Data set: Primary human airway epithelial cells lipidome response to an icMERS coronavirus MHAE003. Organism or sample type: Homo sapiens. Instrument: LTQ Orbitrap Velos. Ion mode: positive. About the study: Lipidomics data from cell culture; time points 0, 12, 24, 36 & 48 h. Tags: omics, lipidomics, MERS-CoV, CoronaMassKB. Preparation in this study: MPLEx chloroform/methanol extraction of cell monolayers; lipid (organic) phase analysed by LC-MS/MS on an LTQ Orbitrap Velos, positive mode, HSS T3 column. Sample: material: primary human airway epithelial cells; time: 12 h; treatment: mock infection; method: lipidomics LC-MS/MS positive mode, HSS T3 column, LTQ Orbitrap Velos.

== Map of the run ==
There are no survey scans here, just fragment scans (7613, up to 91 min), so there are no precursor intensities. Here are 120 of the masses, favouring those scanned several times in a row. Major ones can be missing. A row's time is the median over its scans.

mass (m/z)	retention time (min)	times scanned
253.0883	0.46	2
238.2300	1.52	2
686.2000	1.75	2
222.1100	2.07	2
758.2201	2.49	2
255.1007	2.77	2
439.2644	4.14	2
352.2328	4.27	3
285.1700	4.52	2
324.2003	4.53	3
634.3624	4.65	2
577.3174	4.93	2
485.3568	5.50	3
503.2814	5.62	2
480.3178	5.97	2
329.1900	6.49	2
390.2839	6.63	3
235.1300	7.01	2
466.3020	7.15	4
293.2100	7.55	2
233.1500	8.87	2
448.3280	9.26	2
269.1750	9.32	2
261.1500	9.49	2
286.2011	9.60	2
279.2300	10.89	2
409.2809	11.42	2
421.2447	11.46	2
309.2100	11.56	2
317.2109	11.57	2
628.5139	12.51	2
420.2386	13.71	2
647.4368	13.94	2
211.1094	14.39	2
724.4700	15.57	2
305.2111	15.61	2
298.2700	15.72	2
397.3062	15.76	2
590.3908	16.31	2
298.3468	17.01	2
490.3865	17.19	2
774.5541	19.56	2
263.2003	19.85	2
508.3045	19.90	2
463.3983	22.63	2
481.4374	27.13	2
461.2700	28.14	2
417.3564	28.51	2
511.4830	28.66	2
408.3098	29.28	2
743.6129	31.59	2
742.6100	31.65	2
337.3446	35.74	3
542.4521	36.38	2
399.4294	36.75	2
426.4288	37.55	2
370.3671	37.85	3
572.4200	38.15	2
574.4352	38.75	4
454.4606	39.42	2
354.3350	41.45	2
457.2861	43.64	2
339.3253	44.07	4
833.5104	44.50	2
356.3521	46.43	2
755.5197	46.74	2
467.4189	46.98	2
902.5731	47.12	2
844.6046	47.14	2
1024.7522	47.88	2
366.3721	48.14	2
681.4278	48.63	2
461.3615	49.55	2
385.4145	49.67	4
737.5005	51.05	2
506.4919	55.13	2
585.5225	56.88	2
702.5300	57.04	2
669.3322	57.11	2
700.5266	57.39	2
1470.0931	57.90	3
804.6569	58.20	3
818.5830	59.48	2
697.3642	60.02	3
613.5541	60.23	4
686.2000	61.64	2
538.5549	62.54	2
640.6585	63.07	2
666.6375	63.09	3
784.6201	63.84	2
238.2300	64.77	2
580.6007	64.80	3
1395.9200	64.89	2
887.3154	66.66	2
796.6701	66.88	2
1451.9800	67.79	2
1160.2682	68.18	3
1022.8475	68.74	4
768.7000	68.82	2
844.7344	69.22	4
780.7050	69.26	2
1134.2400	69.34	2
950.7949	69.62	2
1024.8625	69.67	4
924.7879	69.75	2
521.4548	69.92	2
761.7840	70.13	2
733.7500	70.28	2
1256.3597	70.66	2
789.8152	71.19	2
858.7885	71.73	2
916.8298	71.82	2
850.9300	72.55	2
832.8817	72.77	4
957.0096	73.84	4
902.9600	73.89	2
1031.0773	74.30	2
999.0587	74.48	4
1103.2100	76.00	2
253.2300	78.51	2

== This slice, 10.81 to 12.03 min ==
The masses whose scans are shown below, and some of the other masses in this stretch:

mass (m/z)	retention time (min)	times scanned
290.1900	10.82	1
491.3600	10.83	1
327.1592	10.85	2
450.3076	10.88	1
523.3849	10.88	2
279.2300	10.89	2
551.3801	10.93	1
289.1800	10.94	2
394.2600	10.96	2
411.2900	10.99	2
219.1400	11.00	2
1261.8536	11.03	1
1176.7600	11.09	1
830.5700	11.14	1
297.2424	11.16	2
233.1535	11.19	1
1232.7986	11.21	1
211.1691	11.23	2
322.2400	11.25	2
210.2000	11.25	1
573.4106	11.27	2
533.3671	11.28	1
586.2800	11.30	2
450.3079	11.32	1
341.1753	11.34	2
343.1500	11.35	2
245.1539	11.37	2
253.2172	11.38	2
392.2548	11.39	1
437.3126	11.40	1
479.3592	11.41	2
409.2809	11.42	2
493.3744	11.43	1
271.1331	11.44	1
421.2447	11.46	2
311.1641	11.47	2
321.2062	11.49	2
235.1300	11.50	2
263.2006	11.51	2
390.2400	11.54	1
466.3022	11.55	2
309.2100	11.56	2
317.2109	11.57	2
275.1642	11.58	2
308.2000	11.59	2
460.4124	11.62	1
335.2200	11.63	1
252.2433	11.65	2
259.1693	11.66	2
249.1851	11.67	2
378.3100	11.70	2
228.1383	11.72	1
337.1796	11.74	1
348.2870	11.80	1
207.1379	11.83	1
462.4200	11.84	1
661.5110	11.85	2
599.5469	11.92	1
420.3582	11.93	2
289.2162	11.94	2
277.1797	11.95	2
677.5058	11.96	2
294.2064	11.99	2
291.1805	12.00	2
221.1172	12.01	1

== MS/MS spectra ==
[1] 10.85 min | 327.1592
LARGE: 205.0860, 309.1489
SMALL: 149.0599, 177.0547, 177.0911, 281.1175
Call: Likely formula C20H22O4 ([M+H]+, ion C20H23O4+). Confidence 1.00. Likely class: Organooxygen compounds.
Structure candidates for C20H22O4 [M+H]+, most likely first:
CCOc1ccc(C(=O)CCC(=O)c2ccc(OCC)cc2)cc1 (in silico) (21%)
something else (79%)
Peak assignments:
149.0599: C9H9O2+
177.0547: C10H9O3+
205.0860: C12H13O3+
309.1489: C20H21O3+ (loss of H2O)

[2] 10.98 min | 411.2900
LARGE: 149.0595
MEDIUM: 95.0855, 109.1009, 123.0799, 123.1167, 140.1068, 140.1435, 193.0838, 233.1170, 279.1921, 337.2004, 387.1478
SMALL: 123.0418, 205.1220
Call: By mass alone: 140.1435 C9H18N+, 123.1167 C9H15+, 109.1009 C8H13+, 95.0855 C7H11+.

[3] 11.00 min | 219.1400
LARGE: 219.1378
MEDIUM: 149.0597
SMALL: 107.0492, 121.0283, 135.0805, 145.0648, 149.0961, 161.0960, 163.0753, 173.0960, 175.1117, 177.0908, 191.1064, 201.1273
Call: Likely formula C14H18O2 ([M+H]+, ion C14H19O2+). Confidence 0.76.
Peak assignments:
107.0492: C7H7O+
121.0283: C7H5O2+ (loss of C7H14)
135.0805: C9H11O+ (loss of C5H8O)
145.0648: C10H9O+ (loss of C4H10O)
149.0597: C9H9O2+ (loss of C5H10)
149.0961: C10H13O+ (loss of C4H6O)
161.0960: C11H13O+ (loss of C3H6O)
163.0753: C10H11O2+ (loss of C4H8)
173.0960: C12H13O+ (loss of C2H6O)
175.1117: C12H15O+ (loss of C2H4O)
177.0908: C11H13O2+ (loss of C3H6)
191.1064: C12H15O2+ (loss of C2H4)
201.1273: C14H17O+ (loss of H2O)
219.1378: C14H19O2+ precursor

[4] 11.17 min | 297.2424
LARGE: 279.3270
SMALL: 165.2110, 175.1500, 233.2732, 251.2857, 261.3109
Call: Ion formula C18H33O3+; adduct and structure open. A better scan would help confirm this. Some main peaks are unassigned, so the spectrum may be mixed.

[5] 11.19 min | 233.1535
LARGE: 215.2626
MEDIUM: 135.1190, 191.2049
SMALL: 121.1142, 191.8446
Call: Ion formula C15H21O2+; adduct and structure open. A better scan would help confirm this. Some main peaks are unassigned, so the spectrum may be mixed.

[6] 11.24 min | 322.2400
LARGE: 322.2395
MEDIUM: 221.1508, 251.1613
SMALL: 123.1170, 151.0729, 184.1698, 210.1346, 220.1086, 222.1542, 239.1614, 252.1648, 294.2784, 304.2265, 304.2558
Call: By mass alone: 123.1170 C9H15+.

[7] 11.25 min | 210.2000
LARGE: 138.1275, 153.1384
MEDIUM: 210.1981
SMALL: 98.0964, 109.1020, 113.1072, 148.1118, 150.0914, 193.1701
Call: No annotation.

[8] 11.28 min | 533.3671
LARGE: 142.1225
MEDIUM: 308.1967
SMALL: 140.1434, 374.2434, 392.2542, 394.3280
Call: Likely formula C29H48N4O5 ([M+H]+, ion C29H49N4O5+). Confidence 0.83.
Structure candidates for C29H48N4O5 [M+H]+, most likely first:
CNCC1OCCCCC(C)Oc2ccc(NC(=O)NC3CCCCC3)cc2C(=O)N(C(C)CO)CC1C (10%)
CC(C)NC(=O)Nc1ccc2c(c1)C(=O)N(C(C)CO)CC(C)C(CNCC1CC1)OCCCCC(C)O2 (in silico) (3%)
something else (87%)
Peak assignments:
140.1434: C9H18N+
142.1225: C8H16NO+
308.1967: C16H26N3O3+
374.2434: C21H32N3O3+
392.2542: C21H34N3O4+

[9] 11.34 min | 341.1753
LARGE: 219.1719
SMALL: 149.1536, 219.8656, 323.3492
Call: Ion formula C21H25O4+; adduct and structure open. A better scan would help confirm this. Some main peaks are unassigned, so the spectrum may be mixed.

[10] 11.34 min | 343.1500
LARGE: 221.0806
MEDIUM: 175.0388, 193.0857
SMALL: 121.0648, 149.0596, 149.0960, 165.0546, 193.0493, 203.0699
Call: Tentative formulas, best first: C15H23N2O7+ 0.28.

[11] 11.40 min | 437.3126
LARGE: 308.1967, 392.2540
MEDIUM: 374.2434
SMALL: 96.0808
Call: Ion formula probably C23H41N4O4+. Confidence 0.54.
Peak assignments:
308.1967: C16H26N3O3+
374.2434: C21H32N3O3+
392.2540: C21H34N3O4+ (loss of C2H7N)

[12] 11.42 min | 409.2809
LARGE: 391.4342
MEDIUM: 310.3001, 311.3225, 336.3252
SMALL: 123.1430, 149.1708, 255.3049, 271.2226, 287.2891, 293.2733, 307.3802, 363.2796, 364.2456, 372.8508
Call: Ion formula probably C21H37N4O4+. Another ion of the same compound would help confirm this. Some main peaks are unassigned, so the spectrum may be mixed.

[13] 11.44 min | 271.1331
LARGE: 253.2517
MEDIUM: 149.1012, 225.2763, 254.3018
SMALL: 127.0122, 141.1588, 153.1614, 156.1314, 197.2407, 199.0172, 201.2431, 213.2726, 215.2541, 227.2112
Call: Ion formula C17H19O3+; adduct and structure open. A better scan would help confirm this. Some main peaks are unassigned, so the spectrum may be mixed.

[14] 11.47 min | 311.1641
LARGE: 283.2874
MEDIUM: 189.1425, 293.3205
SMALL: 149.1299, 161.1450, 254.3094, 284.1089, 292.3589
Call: Ion formula C20H23O3+; adduct and structure open. A better scan would help confirm this. Some main peaks are unassigned, so the spectrum may be mixed.

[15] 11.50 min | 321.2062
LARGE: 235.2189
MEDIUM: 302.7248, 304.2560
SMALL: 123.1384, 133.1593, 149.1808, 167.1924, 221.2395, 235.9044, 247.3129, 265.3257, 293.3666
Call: Ion formula probably C19H29O4+. A better scan would help confirm this. Some main peaks are unassigned, so the spectrum may be mixed.

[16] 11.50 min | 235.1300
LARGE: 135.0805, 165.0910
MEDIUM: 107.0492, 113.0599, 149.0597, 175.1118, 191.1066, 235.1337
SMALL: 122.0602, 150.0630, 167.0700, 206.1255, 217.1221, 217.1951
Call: Likely formula C14H18O3 ([M+H]+, ion C14H19O3+). Confidence 0.84.
Peak assignments:
107.0492: C7H7O+
113.0599: C6H9O2+
135.0805: C9H11O+
149.0597: C9H9O2+ (loss of C5H10O)
165.0910: C10H13O2+ (loss of C4H6O)
167.0700: C9H11O3+ (loss of C5H8)
175.1118: C12H15O+ (loss of C2H4O2)
191.1066: C12H15O2+ (loss of C2H4O)
217.1221: C14H17O2+ (loss of H2O)
235.1337: C14H19O3+ precursor

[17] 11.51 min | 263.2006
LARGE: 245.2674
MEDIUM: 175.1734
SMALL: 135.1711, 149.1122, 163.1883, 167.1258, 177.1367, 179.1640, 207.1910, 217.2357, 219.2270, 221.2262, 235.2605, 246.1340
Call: Ion formula probably C17H27O2+. A better scan would help confirm this. Some main peaks are unassigned, so the spectrum may be mixed.

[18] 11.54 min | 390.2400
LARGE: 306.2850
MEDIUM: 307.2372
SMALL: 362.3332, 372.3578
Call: Ion formula probably C21H32N3O4+. A better scan would help confirm this. Some main peaks are unassigned, so the spectrum may be mixed.

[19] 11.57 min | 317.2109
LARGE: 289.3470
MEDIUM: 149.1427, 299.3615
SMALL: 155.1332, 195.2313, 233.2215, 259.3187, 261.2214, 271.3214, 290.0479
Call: Ion formula C20H29O3+; adduct and structure open. A better scan would help confirm this. Some main peaks are unassigned, so the spectrum may be mixed.

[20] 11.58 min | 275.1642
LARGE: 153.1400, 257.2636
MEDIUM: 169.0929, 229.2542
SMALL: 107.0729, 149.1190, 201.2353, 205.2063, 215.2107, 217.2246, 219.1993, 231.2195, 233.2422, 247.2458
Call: Ion formula C17H23O3+; adduct and structure open. A better scan would help confirm this. Some main peaks are unassigned, so the spectrum may be mixed.

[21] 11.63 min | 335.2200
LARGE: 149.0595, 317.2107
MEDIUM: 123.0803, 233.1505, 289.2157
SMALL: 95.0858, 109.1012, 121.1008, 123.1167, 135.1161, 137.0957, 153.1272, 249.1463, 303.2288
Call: Likely formula C20H30O4 ([M+H]+, ion C20H31O4+). Confidence 0.72.
Peak assignments:
95.0858: C7H11+
109.1012: C8H13+
123.0803: C8H11O+
123.1167: C9H15+
149.0595: C9H9O2+
153.1272: C10H17O+
289.2157: C19H29O2+ (loss of CH2O2)
317.2107: C20H29O3+ (loss of H2O)

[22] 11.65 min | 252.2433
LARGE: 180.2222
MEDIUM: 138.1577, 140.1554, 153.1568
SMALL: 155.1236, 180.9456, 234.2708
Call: Ion formula C15H30N3+; adduct and structure open. A better scan would help confirm this. Some main peaks are unassigned, so the spectrum may be mixed.

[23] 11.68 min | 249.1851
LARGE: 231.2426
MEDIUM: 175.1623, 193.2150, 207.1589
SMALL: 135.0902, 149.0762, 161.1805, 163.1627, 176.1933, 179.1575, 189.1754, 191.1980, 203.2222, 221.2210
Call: Ion formula C16H25O2+; adduct and structure open. A better scan would help confirm this. Some main peaks are unassigned, so the spectrum may be mixed.

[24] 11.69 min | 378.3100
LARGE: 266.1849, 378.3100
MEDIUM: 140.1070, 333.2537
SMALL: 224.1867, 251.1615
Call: Precursor loses C2H7N to 333.2537. Tentative formulas, best first: C22H40N3O2+ 0.64. Top candidate: [M+H]+ of C22H39N3O2. Under C22H40N3O2+: assigned product ions: 333.2537 C20H33N2O2+, 266.1849 C14H24N3O2+, 140.1070 C8H14NO+.

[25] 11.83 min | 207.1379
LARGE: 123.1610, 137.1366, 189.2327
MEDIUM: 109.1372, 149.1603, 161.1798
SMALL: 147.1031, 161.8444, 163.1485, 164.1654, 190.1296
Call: Ion formula probably C13H19O2+. A better scan would help confirm this. Some main peaks are unassigned, so the spectrum may be mixed.

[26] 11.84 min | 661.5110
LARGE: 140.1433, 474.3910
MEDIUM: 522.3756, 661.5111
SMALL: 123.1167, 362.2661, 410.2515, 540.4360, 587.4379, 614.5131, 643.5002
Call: Likely inorganic or metal-containing ion. A better scan would help confirm this. Confidence 0.77.

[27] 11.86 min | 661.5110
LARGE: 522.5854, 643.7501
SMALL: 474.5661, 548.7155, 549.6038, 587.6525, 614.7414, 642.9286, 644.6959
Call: Likely inorganic or metal-containing ion. A better scan would help confirm this. Confidence 0.78.

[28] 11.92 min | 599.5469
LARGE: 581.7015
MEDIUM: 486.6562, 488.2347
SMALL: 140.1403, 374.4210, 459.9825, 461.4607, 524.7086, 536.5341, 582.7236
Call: Ion formula probably C35H67N8+. A better scan would help confirm this.

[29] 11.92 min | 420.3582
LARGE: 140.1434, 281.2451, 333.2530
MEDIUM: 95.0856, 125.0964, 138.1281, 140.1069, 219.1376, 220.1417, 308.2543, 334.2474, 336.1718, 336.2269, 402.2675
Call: By mass alone: 140.1434 C9H18N+, 138.1281 C9H16N+, 95.0856 C7H11+. Tentative formulas, best first: C25H46N3O2+ 0.10.

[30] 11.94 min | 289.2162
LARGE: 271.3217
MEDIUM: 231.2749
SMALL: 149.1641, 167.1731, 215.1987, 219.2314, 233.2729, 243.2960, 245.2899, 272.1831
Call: Ion formula C19H29O2+; adduct and structure open. A better scan would help confirm this. Some main peaks are unassigned, so the spectrum may be mixed.

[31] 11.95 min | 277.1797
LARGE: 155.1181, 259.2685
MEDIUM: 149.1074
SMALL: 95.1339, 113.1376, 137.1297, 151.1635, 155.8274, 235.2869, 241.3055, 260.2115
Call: Ion formula C17H25O3+; adduct and structure open. A better scan would help confirm this. Some main peaks are unassigned, so the spectrum may be mixed.

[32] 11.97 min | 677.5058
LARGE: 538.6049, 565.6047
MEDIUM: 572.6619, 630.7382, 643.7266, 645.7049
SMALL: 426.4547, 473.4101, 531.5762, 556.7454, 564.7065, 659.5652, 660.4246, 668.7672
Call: Ion formula probably C37H74O8P+. A better scan would help confirm this. Some main peaks are unassigned, so the spectrum may be mixed.

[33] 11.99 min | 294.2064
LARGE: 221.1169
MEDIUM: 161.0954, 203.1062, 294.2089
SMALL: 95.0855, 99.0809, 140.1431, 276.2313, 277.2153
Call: Likely formula C17H24O3 ([M+NH4]+, ion C17H28NO3+). Confidence 0.79. Likely class: Benzene and substituted derivatives.
Peak assignments:
161.0954: C11H13O+
221.1169: C13H17O3+ (loss of C4H11N)
294.2089: C17H28NO3+ precursor

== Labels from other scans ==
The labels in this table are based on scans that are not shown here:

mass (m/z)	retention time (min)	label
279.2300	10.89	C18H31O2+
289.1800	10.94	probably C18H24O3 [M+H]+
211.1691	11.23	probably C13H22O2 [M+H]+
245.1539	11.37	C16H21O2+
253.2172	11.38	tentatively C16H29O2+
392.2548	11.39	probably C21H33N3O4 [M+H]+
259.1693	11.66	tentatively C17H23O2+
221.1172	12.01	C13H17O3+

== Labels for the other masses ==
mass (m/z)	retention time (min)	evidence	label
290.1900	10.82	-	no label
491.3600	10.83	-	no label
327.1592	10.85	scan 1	probably C20H22O4 [M+H]+
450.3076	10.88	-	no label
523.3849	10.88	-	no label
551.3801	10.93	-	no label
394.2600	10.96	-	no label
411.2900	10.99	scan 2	no label
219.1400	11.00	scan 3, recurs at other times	probably C14H18O2 [M+H]+ (perhaps background, or a peak's tail)
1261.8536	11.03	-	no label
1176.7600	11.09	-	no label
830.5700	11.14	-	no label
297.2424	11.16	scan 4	probably C18H33O3+ (the spectrum may be mixed)
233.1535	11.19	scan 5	probably C15H21O2+ (the spectrum may be mixed)
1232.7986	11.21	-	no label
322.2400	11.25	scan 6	no label
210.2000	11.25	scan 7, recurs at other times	no label (perhaps background, or a peak's tail)
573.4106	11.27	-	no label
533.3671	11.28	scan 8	probably C29H48N4O5 [M+H]+
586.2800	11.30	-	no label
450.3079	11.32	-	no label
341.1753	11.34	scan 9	probably C21H25O4+ (the spectrum may be mixed)
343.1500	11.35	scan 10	no label
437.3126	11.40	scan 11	tentatively C23H41N4O4+
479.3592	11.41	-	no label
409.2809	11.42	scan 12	tentatively C21H37N4O4+ (the spectrum may be mixed)
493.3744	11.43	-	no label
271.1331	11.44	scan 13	probably C17H19O3+ (the spectrum may be mixed)
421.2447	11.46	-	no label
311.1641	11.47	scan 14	probably C20H23O3+ (the spectrum may be mixed)
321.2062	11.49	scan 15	tentatively C19H29O4+ (the spectrum may be mixed)
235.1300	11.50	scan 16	probably C14H18O3 [M+H]+
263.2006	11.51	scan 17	tentatively C17H27O2+ (the spectrum may be mixed)
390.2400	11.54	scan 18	tentatively C21H32N3O4+ (the spectrum may be mixed)
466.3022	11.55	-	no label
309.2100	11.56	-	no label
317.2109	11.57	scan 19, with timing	probably [M+H-H2O]+ of the molecule that gives 335.2200 (C20H30O4)
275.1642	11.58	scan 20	probably C17H23O3+ (the spectrum may be mixed)
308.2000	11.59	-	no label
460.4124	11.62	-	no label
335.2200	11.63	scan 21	probably C20H30O4 [M+H]+
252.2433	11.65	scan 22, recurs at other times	probably C15H30N3+ (the spectrum may be mixed) (perhaps background, or a peak's tail)
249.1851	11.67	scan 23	probably C16H25O2+ (the spectrum may be mixed)
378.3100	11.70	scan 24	no label
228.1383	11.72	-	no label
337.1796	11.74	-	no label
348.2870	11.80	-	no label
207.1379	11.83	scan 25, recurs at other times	tentatively C13H19O2+ (the spectrum may be mixed) (perhaps background, or a peak's tail)
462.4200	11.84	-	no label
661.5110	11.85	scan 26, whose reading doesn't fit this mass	no label
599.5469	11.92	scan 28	tentatively C35H67N8+
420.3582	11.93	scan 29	no label
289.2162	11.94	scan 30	probably C19H29O2+ (the spectrum may be mixed)
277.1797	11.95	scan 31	probably C17H25O3+ (the spectrum may be mixed)
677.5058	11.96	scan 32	tentatively C37H74O8P+ (the spectrum may be mixed)
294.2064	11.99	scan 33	probably C17H24O3 [M+NH4]+
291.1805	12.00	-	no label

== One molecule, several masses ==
- At 11.63 min, 2 masses probably come from one molecule, C20H30O4: 335.2200 [M+H]+ and 317.2109 [M+H-H2O]+.